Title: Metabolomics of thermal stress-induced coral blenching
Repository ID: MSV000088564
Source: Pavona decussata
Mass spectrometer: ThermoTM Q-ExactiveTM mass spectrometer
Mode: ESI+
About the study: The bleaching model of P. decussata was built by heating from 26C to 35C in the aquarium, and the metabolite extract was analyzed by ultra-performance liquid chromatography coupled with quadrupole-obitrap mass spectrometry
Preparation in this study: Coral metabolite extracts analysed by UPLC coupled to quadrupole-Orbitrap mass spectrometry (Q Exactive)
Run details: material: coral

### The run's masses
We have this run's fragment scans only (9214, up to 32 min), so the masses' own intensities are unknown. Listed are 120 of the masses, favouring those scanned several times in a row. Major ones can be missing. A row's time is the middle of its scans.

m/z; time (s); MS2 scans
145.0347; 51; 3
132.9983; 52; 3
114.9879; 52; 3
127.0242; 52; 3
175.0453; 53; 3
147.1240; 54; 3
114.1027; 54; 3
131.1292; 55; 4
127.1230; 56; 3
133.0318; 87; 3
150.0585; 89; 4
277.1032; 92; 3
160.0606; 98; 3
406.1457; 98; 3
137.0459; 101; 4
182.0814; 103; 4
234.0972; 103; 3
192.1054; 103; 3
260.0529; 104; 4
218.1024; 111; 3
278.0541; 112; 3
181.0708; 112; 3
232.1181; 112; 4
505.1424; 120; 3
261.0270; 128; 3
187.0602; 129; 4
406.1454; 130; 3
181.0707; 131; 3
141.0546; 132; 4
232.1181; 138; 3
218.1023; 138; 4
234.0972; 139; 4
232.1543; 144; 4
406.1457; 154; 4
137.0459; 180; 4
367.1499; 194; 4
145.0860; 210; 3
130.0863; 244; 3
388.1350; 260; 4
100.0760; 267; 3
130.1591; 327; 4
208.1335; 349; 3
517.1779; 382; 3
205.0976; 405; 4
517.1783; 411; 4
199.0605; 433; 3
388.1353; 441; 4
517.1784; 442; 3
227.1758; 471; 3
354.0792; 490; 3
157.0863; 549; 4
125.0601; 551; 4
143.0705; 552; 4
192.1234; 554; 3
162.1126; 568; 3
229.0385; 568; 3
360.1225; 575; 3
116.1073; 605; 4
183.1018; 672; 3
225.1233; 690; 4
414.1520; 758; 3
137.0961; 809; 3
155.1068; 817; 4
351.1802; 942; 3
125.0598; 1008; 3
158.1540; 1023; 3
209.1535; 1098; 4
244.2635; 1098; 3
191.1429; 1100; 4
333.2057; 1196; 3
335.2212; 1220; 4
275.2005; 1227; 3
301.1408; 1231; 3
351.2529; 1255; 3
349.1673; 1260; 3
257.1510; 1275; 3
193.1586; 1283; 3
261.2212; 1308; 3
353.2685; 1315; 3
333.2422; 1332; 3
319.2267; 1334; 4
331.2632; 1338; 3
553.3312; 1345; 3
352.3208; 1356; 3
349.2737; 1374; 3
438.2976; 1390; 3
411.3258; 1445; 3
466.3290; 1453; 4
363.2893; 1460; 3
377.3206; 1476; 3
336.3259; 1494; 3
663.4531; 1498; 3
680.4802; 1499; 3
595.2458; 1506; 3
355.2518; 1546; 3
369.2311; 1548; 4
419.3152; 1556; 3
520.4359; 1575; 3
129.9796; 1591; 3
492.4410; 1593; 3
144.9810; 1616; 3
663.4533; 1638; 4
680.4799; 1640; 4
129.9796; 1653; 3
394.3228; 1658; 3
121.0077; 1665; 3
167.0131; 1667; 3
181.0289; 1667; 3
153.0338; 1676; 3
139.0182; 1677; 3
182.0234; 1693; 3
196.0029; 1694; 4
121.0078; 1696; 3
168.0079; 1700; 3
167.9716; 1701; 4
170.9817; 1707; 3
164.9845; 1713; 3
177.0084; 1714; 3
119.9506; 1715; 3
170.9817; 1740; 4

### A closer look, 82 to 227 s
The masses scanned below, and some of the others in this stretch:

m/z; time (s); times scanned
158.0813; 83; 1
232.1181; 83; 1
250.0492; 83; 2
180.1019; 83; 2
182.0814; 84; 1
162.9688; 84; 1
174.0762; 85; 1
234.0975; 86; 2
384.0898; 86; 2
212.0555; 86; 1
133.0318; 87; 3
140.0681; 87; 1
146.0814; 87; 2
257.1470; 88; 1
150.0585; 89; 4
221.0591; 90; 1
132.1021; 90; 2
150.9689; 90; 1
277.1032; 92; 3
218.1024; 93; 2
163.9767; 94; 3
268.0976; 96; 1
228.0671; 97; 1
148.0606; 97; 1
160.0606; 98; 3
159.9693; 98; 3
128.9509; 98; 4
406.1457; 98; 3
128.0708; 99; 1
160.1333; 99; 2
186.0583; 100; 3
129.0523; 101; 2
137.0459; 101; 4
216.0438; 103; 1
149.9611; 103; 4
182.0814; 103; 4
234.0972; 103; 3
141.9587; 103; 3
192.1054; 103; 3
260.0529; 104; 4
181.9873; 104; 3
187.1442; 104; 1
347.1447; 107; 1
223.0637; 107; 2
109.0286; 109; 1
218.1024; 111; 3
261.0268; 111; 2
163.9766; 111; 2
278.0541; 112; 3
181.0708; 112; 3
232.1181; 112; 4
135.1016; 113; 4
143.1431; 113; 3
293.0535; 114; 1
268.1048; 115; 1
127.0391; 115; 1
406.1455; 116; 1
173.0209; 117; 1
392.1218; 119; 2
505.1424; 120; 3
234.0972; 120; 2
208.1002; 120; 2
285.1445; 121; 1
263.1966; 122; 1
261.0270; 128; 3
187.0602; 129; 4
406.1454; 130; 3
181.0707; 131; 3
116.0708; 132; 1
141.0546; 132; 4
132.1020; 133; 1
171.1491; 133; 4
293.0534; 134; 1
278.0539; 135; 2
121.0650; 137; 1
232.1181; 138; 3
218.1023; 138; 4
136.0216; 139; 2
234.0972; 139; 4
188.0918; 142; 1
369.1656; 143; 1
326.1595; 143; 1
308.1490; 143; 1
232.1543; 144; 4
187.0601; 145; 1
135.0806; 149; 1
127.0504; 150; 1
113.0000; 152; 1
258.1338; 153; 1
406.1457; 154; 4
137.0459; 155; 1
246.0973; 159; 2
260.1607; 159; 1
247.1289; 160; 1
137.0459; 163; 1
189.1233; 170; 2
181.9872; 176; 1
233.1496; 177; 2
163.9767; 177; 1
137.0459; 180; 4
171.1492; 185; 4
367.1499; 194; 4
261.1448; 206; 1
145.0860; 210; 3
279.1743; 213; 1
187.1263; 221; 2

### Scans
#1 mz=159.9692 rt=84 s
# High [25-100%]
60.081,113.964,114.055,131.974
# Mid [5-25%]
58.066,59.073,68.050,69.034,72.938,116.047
Losses from the precursor: CO to 131.974, CH2O2 to 113.964. No formula scored well. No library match.

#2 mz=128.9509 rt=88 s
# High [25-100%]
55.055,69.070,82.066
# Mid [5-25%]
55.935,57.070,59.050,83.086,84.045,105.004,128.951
Best ion formula, uncertain: C2H3Cl2O2+. The call may need more than this one scan. Much of the strong signal is not assigned to this ion.

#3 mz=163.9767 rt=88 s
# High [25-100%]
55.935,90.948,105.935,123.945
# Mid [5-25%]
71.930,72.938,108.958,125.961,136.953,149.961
Reads as inorganic or metal-containing ion. Confidence 0.80.

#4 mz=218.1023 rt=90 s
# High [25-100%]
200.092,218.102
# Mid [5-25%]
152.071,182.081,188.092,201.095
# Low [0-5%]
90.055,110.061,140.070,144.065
C9H16NO5+; most likely C9H15NO5 as [M+H]+. No structure assigned. Confidence 0.71.
Assigned peaks: 218.102 C9H16NO5+ precursor; 200.092 C9H14NO4+ (H2O lost); 188.092 C8H14NO4+ (CH2O lost); 182.081 C9H12NO3+ (2 H2O lost); 152.071 C8H10NO2+; 144.065 C6H10NO3+ (C3H6O2 lost); 110.061 C6H8NO+ (C3H8O4 lost)
Ranked candidates for C9H15NO5 [M+H]+: COC1=C(NCO)CC(O)(CO)CC1=O (in silico) (0.20); O=C1CCC2(CO)C(O)C(O)C(O)CN12 (0.05); other (0.75)

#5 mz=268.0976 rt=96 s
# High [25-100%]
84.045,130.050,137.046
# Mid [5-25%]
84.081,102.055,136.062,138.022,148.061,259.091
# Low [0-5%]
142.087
Fragments with one fitting formula: 148.061 C5H10NO4+, 137.046 C5H5N4O+, 130.050 C5H8NO3+, 102.055 C4H8NO2+, 84.081 C5H10N+, 84.045 C4H6NO+. Possible markers: 84.045 (glutamate or glutamine fragment). No formula scored well. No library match.

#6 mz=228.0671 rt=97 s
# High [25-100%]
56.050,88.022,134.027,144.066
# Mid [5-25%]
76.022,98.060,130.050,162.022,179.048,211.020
Fragments with one fitting formula: 144.066 C6H10NO3+, 130.050 C5H8NO3+, 56.050 C3H6N+. No formula scored well. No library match.

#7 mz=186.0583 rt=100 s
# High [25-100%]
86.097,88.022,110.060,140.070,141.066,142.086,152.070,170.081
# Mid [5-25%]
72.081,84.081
Best ion formula, uncertain: C8H12NO2S+. Confidence 0.65.
Assigned peaks: 152.070 C8H10NO2+ (H2S lost); 142.086 C7H12NO2+ (CS lost); 140.070 C7H10NO2+ (CH2S lost); 110.060 C6H8NO+ (C2H4OS lost); 88.022 C3H6NS+ (C5H6O2 lost); 86.097 C5H12N+ (C3O2S lost); 84.081 C5H10N+ (C3H2O2S lost); 72.081 C4H10N+ (C4H2O2S lost)

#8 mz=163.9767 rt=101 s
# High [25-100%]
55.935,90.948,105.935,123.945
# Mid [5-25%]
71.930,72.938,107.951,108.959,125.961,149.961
Reads as inorganic or metal-containing ion. Confidence 0.80.

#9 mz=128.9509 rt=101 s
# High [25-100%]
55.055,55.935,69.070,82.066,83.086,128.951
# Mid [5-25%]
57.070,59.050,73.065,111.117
Best ion formula, uncertain: C2H3Cl2O2+. The call may need more than this one scan. Much of the strong signal is not assigned to this ion.

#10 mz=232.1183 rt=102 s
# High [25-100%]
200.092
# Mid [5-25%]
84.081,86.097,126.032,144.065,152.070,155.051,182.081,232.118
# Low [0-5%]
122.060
Best ion formula, uncertain: C10H18NO5+. Confidence 0.72.
Assigned peaks: 232.118 C10H18NO5+ precursor; 200.092 C9H14NO4+ (CH4O lost); 182.081 C9H12NO3+; 152.070 C8H10NO2+; 144.065 C6H10NO3+ (C4H8O2 lost); 122.060 C7H8NO+; 86.097 C5H12N+ (C5H6O5 lost); 84.081 C5H10N+ (C5H8O5 lost)

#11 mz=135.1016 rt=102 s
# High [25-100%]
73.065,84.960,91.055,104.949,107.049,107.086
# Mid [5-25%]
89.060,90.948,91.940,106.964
C6H15O3+; most likely C6H14O3 as [M+H]+. No structure assigned. Much of the strong signal is not assigned to this ion.

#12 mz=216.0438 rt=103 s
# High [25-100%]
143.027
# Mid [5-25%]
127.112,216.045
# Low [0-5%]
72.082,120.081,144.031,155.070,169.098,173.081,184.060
Best ion formula, uncertain: C7H10N3O3S+. Confidence 0.79.
Assigned peaks: 216.045 C7H10N3O3S+ precursor; 143.027 C5H7N2OS+ (C2H3NO2 lost)

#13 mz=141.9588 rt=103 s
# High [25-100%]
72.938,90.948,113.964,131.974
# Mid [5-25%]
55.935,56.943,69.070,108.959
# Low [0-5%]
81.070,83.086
Reads as inorganic or metal-containing ion. Confidence 0.80.

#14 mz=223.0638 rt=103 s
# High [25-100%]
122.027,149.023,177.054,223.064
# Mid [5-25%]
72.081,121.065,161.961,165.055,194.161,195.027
Fragments with one fitting formula: 121.065 C8H9O+. No formula scored well. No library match.

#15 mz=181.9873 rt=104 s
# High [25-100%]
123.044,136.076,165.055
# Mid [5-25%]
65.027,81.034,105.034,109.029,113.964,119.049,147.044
Reads as inorganic or metal-containing ion. This scan alone may not settle the call. Confidence 0.78.

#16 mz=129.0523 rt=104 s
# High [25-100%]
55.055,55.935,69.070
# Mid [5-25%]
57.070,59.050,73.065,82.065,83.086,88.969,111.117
Best ion formula, uncertain: C4H10NaO3+. The call may need more than this one scan. Much of the strong signal is not assigned to this ion.

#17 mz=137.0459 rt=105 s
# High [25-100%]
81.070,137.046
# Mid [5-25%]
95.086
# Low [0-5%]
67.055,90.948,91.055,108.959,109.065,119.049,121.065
C5H5N4O+; most likely C5H4N4O as [M+H]+. No structure assigned.

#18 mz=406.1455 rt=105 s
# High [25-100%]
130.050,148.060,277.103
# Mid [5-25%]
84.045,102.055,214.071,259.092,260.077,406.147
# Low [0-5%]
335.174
Tentatively H-gamma-Glu-gamma-Glu-Glu-OH, NC(CCC(=O)NC(CCC(=O)NC(CCC(=O)O)C(=O)O)C(=O)O)C(=O)O (C15H23N3O10, [M+H]+). Confidence 0.56. Likely class: Carboxylic acids and derivatives.
Assigned peaks: 406.147 C15H24N3O10+ precursor; 277.103 C10H17N2O7+ (C5H7NO3 lost); 260.077 C10H14NO7+ (C5H10N2O3 lost); 214.071 C9H12NO5+ (C6H12N2O5 lost); 148.060 C5H10NO4+; 130.050 C5H8NO3+; 102.055 C4H8NO2+; 84.045 C4H6NO+
Ranked candidates for C15H23N3O10 [M+H]+: H-gamma-Glu-gamma-Glu-Glu-OH, NC(CCC(=O)NC(CCC(=O)NC(CCC(=O)O)C(=O)O)C(=O)O)C(=O)O (0.56); H-Glu-Glu-Glu-OH, NC(CCC(=O)O)C(=O)NC(CCC(=O)O)C(=O)NC(CCC(=O)O)C(=O)O (0.06); NC(CCC(=O)NC(CCC(=O)O)C(=O)NC(CCC(=O)O)C(=O)O)C(=O)O (0.05); NC(CCC(=O)O)C(=O)NC(CCC(=O)NC(CCC(=O)O)C(=O)O)C(=O)O (0.03); other (0.30)

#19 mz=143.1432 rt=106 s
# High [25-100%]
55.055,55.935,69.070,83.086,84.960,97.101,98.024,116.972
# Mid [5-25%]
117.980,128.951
C9H19O+; most likely C9H18O as [M+H]+. No structure assigned. Much of the strong signal is not assigned to this ion.

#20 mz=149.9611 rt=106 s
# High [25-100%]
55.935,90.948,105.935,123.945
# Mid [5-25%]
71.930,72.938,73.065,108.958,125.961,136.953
Reads as inorganic or metal-containing ion. Confidence 0.80.

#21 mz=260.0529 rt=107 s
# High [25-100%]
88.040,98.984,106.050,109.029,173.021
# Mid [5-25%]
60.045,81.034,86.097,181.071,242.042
Likely glycero-3-phosphoserine, NC(COP(=O)(O)OCC(O)CO)C(=O)O (C6H14NO8P, [M+H]+). Confidence 0.75. Likely class: Glycerophospholipids.
Assigned peaks: 242.042 C6H13NO7P+ (H2O lost); 173.021 C3H10O6P+ (C3H5NO2 lost); 109.029 C6H5O2+; 106.050 C3H8NO3+ (C3H7O5P lost); 98.984 H4O4P+ (C6H11NO4 lost); 88.040 C3H6NO2+ (C3H9O6P lost); 86.097 C5H12N+ (CH3O8P lost); 81.034 C5H5O+; 60.045 C2H6NO+
Ranked candidates for C6H14NO8P [M+H]+: glycero-3-phosphoserine, NC(COP(=O)(O)OCC(O)CO)C(=O)O (0.75); NC(COP(=O)(O)OC(CO)CO)C(=O)O (0.04); other (0.21)

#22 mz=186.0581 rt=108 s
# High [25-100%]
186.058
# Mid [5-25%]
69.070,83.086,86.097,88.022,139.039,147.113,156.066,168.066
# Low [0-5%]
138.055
Losses from the precursor: CH4S to 138.055. Fragments with one fitting formula: 138.055 C7H8NO2+, 83.086 C6H11+, 69.070 C5H9+. No formula scored well. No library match.

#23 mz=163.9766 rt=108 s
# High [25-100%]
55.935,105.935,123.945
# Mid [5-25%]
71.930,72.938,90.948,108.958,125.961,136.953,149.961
Reads as inorganic or metal-containing ion. Confidence 0.80.

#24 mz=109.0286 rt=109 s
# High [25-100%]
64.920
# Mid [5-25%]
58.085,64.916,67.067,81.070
Best ion formula, uncertain: C6H5O2+. May be an in-source fragment. Much of the strong signal is not assigned to this ion.

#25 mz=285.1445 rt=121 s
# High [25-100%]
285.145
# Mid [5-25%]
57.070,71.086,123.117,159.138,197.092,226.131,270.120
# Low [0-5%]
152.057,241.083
Best ion formula, uncertain: C13H21N2O5+. The call may need more than this one scan. Confidence 0.73.
Assigned peaks: 285.145 C13H21N2O5+ precursor; 241.083 C10H13N2O5+ (C3H8 lost); 226.131 C11H18N2O3+•; 197.092 C9H13N2O3+ (C4H8O2 lost); 159.138 C9H19O2+ (C4H2N2O3 lost); 152.057 C4H10NO5+ (C9H11N lost); 123.117 C9H15+ (C4H6N2O5 lost); 71.086 C5H11+; 57.070 C4H9+
Ranked candidates for C13H20N2O5 [M+H]+: Palythene, CC=CNC1=C(OC)C(=NCC(=O)O)CC(O)(CO)C1 (0.20); other (0.80)

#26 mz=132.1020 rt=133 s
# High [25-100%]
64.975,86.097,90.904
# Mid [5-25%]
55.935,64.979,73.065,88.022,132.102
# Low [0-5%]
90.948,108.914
C6H14NO2+; most likely C6H13NO2 as [M+H]+. No structure assigned. Confidence 0.89. Likely class: Carboxylic acids and derivatives.
Assigned peaks: 132.102 C6H14NO2+ precursor; 86.097 C5H12N+ (CH2O2 lost); 73.065 C4H9O+ (C2H5NO lost)
Ranked candidates for C6H13NO2 [M+H]+: Leucine, CC(C)CC(N)C(=O)O (0.23); Isoleucine, CCC(C)C(N)C(=O)O (0.08); other (0.69)

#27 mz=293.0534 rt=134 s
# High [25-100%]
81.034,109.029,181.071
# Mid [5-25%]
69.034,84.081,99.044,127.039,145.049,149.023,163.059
Formula candidates: C9H14N2O7P+ 0.62. The first would be C9H13N2O7P as [M+H]+. Under C9H14N2O7P+: assigned ions: 149.023 C8H5O3+, 145.049 C6H9O4+, 127.039 C6H7O3+, 109.029 C6H5O2+, 99.044 C5H7O2+, 84.081 C5H10N+, 81.034 C5H5O+, 69.034 C4H5O+. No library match.

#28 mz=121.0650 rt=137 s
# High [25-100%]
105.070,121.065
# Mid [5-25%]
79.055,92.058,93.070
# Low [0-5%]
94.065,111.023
The ion is C8H9O+.

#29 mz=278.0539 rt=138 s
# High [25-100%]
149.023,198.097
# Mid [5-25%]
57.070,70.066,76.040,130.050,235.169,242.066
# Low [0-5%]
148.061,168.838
Losses from the precursor: SO3 to 198.097. Fragments with one fitting formula: 130.050 C5H8NO3+, 76.040 C2H6NO2+, 70.066 C4H8N+, 57.070 C4H9+. Formula candidates: C8H13N3O6P+ 0.28. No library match.

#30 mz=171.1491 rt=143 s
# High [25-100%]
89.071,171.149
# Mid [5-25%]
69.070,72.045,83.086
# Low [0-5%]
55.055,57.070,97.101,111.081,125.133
Tentatively 3-Cyclohexyl-1,1-dimethylurea, CN(C)C(=O)NC1CCCCC1 (C9H18N2O, [M+H]+). Confidence 0.61.
Assigned peaks: 171.149 C9H19N2O+ precursor; 111.081 C7H11O+ (C2H8N2 lost); 97.101 C7H13+ (C2H6N2O lost); 89.071 C3H9N2O+ (C6H10 lost); 83.086 C6H11+ (C3H8N2O lost); 72.045 C3H6NO+ (C6H13N lost); 69.070 C5H9+ (C4H10N2O lost); 57.070 C4H9+ (C5H10N2O lost); 55.055 C4H7+ (C5H12N2O lost)
Ranked candidates for C9H18N2O [M+H]+: 3-Cyclohexyl-1,1-dimethylurea, CN(C)C(=O)NC1CCCCC1 (0.61); other (0.39)

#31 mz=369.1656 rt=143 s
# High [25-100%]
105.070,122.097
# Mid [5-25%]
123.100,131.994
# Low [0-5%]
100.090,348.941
Fragments with one fitting formula: 122.097 C8H12N+, 105.070 C8H9+. Formula candidates: C17H25N2O7+ 0.24. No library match.

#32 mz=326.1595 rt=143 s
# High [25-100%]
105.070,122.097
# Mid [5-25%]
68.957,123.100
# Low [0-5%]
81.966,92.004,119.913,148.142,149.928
Best ion formula, uncertain: C16H24NO6+. This ion alone may not settle the call. Confidence 0.76.
Assigned peaks: 122.097 C8H12N+; 105.070 C8H9+

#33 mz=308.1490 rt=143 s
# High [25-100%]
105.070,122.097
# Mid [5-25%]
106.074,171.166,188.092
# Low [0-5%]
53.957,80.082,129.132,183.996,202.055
Best ion formula, uncertain: C16H22NO5+. Confidence 0.81.
Assigned peaks: 188.092 C8H14NO4+ (C8H8O lost); 122.097 C8H12N+ (C8H10O5 lost); 105.070 C8H9+

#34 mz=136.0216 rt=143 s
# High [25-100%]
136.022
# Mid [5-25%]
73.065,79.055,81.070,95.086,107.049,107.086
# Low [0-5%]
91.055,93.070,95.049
No formula scored well. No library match.

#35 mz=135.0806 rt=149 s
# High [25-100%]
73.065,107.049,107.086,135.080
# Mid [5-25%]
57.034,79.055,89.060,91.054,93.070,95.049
The ion is C9H11O+. Confidence 1.00.
Assigned peaks: 135.080 C9H11O+ precursor; 107.086 C8H11+ (CO lost); 107.049 C7H7O+ (C2H4 lost); 95.049 C6H7O+ (C3H4 lost); 93.070 C7H9+ (C2H2O lost); 91.054 C7H7+ (C2H4O lost); 79.055 C6H7+ (C3H4O lost); 57.034 C3H5O+ (C6H6 lost)
Ranked candidates for C9H10O [M+H]+: Cinnamic alcohol, OCC=Cc1ccccc1 (0.06); Allyl phenyl ether, C=CCOc1ccccc1 (0.06); other (0.88)

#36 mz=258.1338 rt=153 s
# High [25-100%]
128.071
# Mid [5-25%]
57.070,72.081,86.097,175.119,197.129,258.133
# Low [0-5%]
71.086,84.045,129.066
Best ion formula, uncertain: C12H20NO5+. Confidence 0.66.
Assigned peaks: 258.133 C12H20NO5+ precursor; 128.071 C6H10NO2+ (C6H10O3 lost); 86.097 C5H12N+ (C7H8O5 lost); 84.045 C4H6NO+ (C8H14O4 lost); 72.081 C4H10N+ (C8H10O5 lost); 57.070 C4H9+

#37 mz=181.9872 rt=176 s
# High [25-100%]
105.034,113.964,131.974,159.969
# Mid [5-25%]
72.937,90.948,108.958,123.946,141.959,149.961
Reads as inorganic or metal-containing ion. Confidence 0.80.

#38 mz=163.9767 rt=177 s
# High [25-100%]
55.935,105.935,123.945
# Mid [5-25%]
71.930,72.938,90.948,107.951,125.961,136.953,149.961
Reads as inorganic or metal-containing ion. Confidence 0.80.

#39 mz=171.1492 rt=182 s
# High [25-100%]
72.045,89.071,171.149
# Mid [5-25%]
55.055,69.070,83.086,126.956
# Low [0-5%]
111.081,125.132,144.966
Tentatively 3-Cyclohexyl-1,1-dimethylurea, CN(C)C(=O)NC1CCCCC1 (C9H18N2O, [M+H]+). Confidence 0.61.
Assigned peaks: 171.149 C9H19N2O+ precursor; 111.081 C7H11O+ (C2H8N2 lost); 89.071 C3H9N2O+ (C6H10 lost); 83.086 C6H11+ (C3H8N2O lost); 72.045 C3H6NO+ (C6H13N lost); 69.070 C5H9+ (C4H10N2O lost); 55.055 C4H7+ (C5H12N2O lost)
Ranked candidates for C9H18N2O [M+H]+: 3-Cyclohexyl-1,1-dimethylurea, CN(C)C(=O)NC1CCCCC1 (0.61); other (0.39)

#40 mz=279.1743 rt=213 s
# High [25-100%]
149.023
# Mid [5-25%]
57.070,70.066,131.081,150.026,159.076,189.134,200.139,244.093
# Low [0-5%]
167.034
Fragments with one fitting formula: 131.081 C5H11N2O2+, 70.066 C4H8N+, 57.070 C4H9+. Possible markers: 70.066 (proline immonium). No formula scored well. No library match.

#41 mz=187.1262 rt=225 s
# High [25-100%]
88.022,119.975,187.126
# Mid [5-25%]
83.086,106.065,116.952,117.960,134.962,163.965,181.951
Best ion formula, uncertain: C9H19N2S+.

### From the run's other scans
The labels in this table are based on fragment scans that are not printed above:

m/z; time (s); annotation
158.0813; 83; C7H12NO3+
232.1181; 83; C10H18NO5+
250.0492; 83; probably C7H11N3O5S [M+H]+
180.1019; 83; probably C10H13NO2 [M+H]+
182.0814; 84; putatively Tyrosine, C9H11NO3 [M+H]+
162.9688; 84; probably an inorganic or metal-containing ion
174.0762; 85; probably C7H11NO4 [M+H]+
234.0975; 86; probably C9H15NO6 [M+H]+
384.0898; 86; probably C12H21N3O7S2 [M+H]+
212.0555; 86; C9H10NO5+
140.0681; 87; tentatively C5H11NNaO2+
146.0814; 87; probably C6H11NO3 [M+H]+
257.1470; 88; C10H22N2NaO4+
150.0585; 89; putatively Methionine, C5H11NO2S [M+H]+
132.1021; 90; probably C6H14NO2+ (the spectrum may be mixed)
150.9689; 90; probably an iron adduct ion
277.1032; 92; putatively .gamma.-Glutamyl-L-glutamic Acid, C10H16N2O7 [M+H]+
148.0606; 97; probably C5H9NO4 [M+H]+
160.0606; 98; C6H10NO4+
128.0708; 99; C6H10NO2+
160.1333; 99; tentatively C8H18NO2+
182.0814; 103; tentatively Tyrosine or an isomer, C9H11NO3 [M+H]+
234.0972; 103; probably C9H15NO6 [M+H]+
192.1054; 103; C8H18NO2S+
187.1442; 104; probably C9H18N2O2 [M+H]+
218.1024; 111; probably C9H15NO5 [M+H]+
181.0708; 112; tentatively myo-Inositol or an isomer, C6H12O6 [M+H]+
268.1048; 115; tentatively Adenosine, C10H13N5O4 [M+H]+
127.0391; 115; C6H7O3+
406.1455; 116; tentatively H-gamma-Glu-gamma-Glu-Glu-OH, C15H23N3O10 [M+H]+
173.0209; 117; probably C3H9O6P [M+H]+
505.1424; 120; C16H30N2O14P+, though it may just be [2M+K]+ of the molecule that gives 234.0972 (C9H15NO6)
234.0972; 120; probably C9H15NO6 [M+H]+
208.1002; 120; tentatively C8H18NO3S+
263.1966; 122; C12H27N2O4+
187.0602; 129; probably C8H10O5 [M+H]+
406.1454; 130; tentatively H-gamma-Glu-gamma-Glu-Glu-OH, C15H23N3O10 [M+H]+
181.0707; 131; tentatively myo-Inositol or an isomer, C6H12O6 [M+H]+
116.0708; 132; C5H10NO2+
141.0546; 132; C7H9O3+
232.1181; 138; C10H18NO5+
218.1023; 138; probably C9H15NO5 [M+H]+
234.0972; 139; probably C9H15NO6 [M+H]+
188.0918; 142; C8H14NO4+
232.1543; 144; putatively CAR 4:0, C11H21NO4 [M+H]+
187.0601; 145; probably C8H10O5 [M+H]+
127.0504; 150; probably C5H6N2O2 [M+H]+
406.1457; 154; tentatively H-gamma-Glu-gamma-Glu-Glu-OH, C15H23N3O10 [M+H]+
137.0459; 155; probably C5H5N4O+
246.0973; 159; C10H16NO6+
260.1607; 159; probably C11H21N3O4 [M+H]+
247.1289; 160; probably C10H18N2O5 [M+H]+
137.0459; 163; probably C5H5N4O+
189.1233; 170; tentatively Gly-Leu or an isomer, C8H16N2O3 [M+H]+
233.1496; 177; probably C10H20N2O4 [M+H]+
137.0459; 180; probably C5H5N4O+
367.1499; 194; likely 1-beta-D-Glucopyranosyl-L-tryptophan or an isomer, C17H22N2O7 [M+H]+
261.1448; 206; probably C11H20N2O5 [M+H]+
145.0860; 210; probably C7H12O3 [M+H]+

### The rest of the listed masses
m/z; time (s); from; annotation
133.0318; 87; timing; probably [M+H-NH3]+ of the molecule that gives 150.0585 (putatively Methionine)
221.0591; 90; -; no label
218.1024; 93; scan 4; probably C9H15NO5 [M+H]+
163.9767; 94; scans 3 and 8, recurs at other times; probably an inorganic or metal-containing ion (perhaps background, or a peak's tail)
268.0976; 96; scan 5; no label
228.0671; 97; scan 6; no label
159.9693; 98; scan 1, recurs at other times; no label (perhaps background, or a peak's tail)
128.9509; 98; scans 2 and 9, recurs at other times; tentatively C2H3Cl2O2+ (the spectrum may be mixed) (perhaps background, or a peak's tail)
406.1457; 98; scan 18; tentatively H-gamma-Glu-gamma-Glu-Glu-OH, C15H23N3O10 [M+H]+
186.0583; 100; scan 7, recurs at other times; tentatively C8H12NO2S+ (perhaps background, or a peak's tail)
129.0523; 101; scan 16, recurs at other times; tentatively C4H10NaO3+ (the spectrum may be mixed) (perhaps background, or a peak's tail)
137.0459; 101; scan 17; probably C5H4N4O [M+H]+
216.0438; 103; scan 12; tentatively C7H10N3O3S+
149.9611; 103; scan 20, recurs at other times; probably an inorganic or metal-containing ion (perhaps background, or a peak's tail)
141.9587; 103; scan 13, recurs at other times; probably an inorganic or metal-containing ion (perhaps background, or a peak's tail)
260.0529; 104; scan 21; likely glycero-3-phosphoserine, C6H14NO8P [M+H]+
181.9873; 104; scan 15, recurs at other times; probably an inorganic or metal-containing ion (perhaps background, or a peak's tail)
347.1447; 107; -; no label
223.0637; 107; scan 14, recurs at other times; no label (perhaps background, or a peak's tail)
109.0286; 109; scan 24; tentatively C6H5O2+ (the spectrum may be mixed)
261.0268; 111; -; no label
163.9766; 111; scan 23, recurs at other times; probably an inorganic or metal-containing ion (perhaps background, or a peak's tail)
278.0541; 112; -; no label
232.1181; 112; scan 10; tentatively C10H18NO5+
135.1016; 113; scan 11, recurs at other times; probably C6H14O3 [M+H]+ (the spectrum may be mixed) (perhaps background, or a peak's tail)
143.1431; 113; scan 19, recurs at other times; probably C9H18O [M+H]+ (the spectrum may be mixed) (perhaps background, or a peak's tail)
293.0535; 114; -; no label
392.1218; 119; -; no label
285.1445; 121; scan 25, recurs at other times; tentatively C13H21N2O5+ (perhaps background, or a peak's tail)
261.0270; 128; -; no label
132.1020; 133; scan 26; probably C6H13NO2 [M+H]+
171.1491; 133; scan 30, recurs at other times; tentatively 3-Cyclohexyl-1,1-dimethylurea, C9H18N2O [M+H]+ (perhaps background, or a peak's tail)
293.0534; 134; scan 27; no label
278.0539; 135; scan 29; no label
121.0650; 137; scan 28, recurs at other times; probably C8H9O+ (perhaps background, or a peak's tail)
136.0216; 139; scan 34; no label
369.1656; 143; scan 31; no label
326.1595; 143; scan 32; tentatively C16H24NO6+
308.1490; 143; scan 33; tentatively C16H22NO5+
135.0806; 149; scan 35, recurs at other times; C9H11O+ (perhaps background, or a peak's tail)
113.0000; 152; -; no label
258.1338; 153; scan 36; tentatively C12H20NO5+
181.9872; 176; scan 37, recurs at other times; probably an inorganic or metal-containing ion (perhaps background, or a peak's tail)
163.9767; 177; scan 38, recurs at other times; probably an inorganic or metal-containing ion (perhaps background, or a peak's tail)
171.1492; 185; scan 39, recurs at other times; tentatively 3-Cyclohexyl-1,1-dimethylurea, C9H18N2O [M+H]+ (perhaps background, or a peak's tail)
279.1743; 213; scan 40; no label
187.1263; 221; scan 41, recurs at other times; tentatively C9H19N2S+ (perhaps background, or a peak's tail)

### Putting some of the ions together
- At 89 s, 2 masses probably come from one molecule, putatively Methionine (C5H11NO2S): 150.0585 [M+H]+ and 133.0318 [M+H-NH3]+.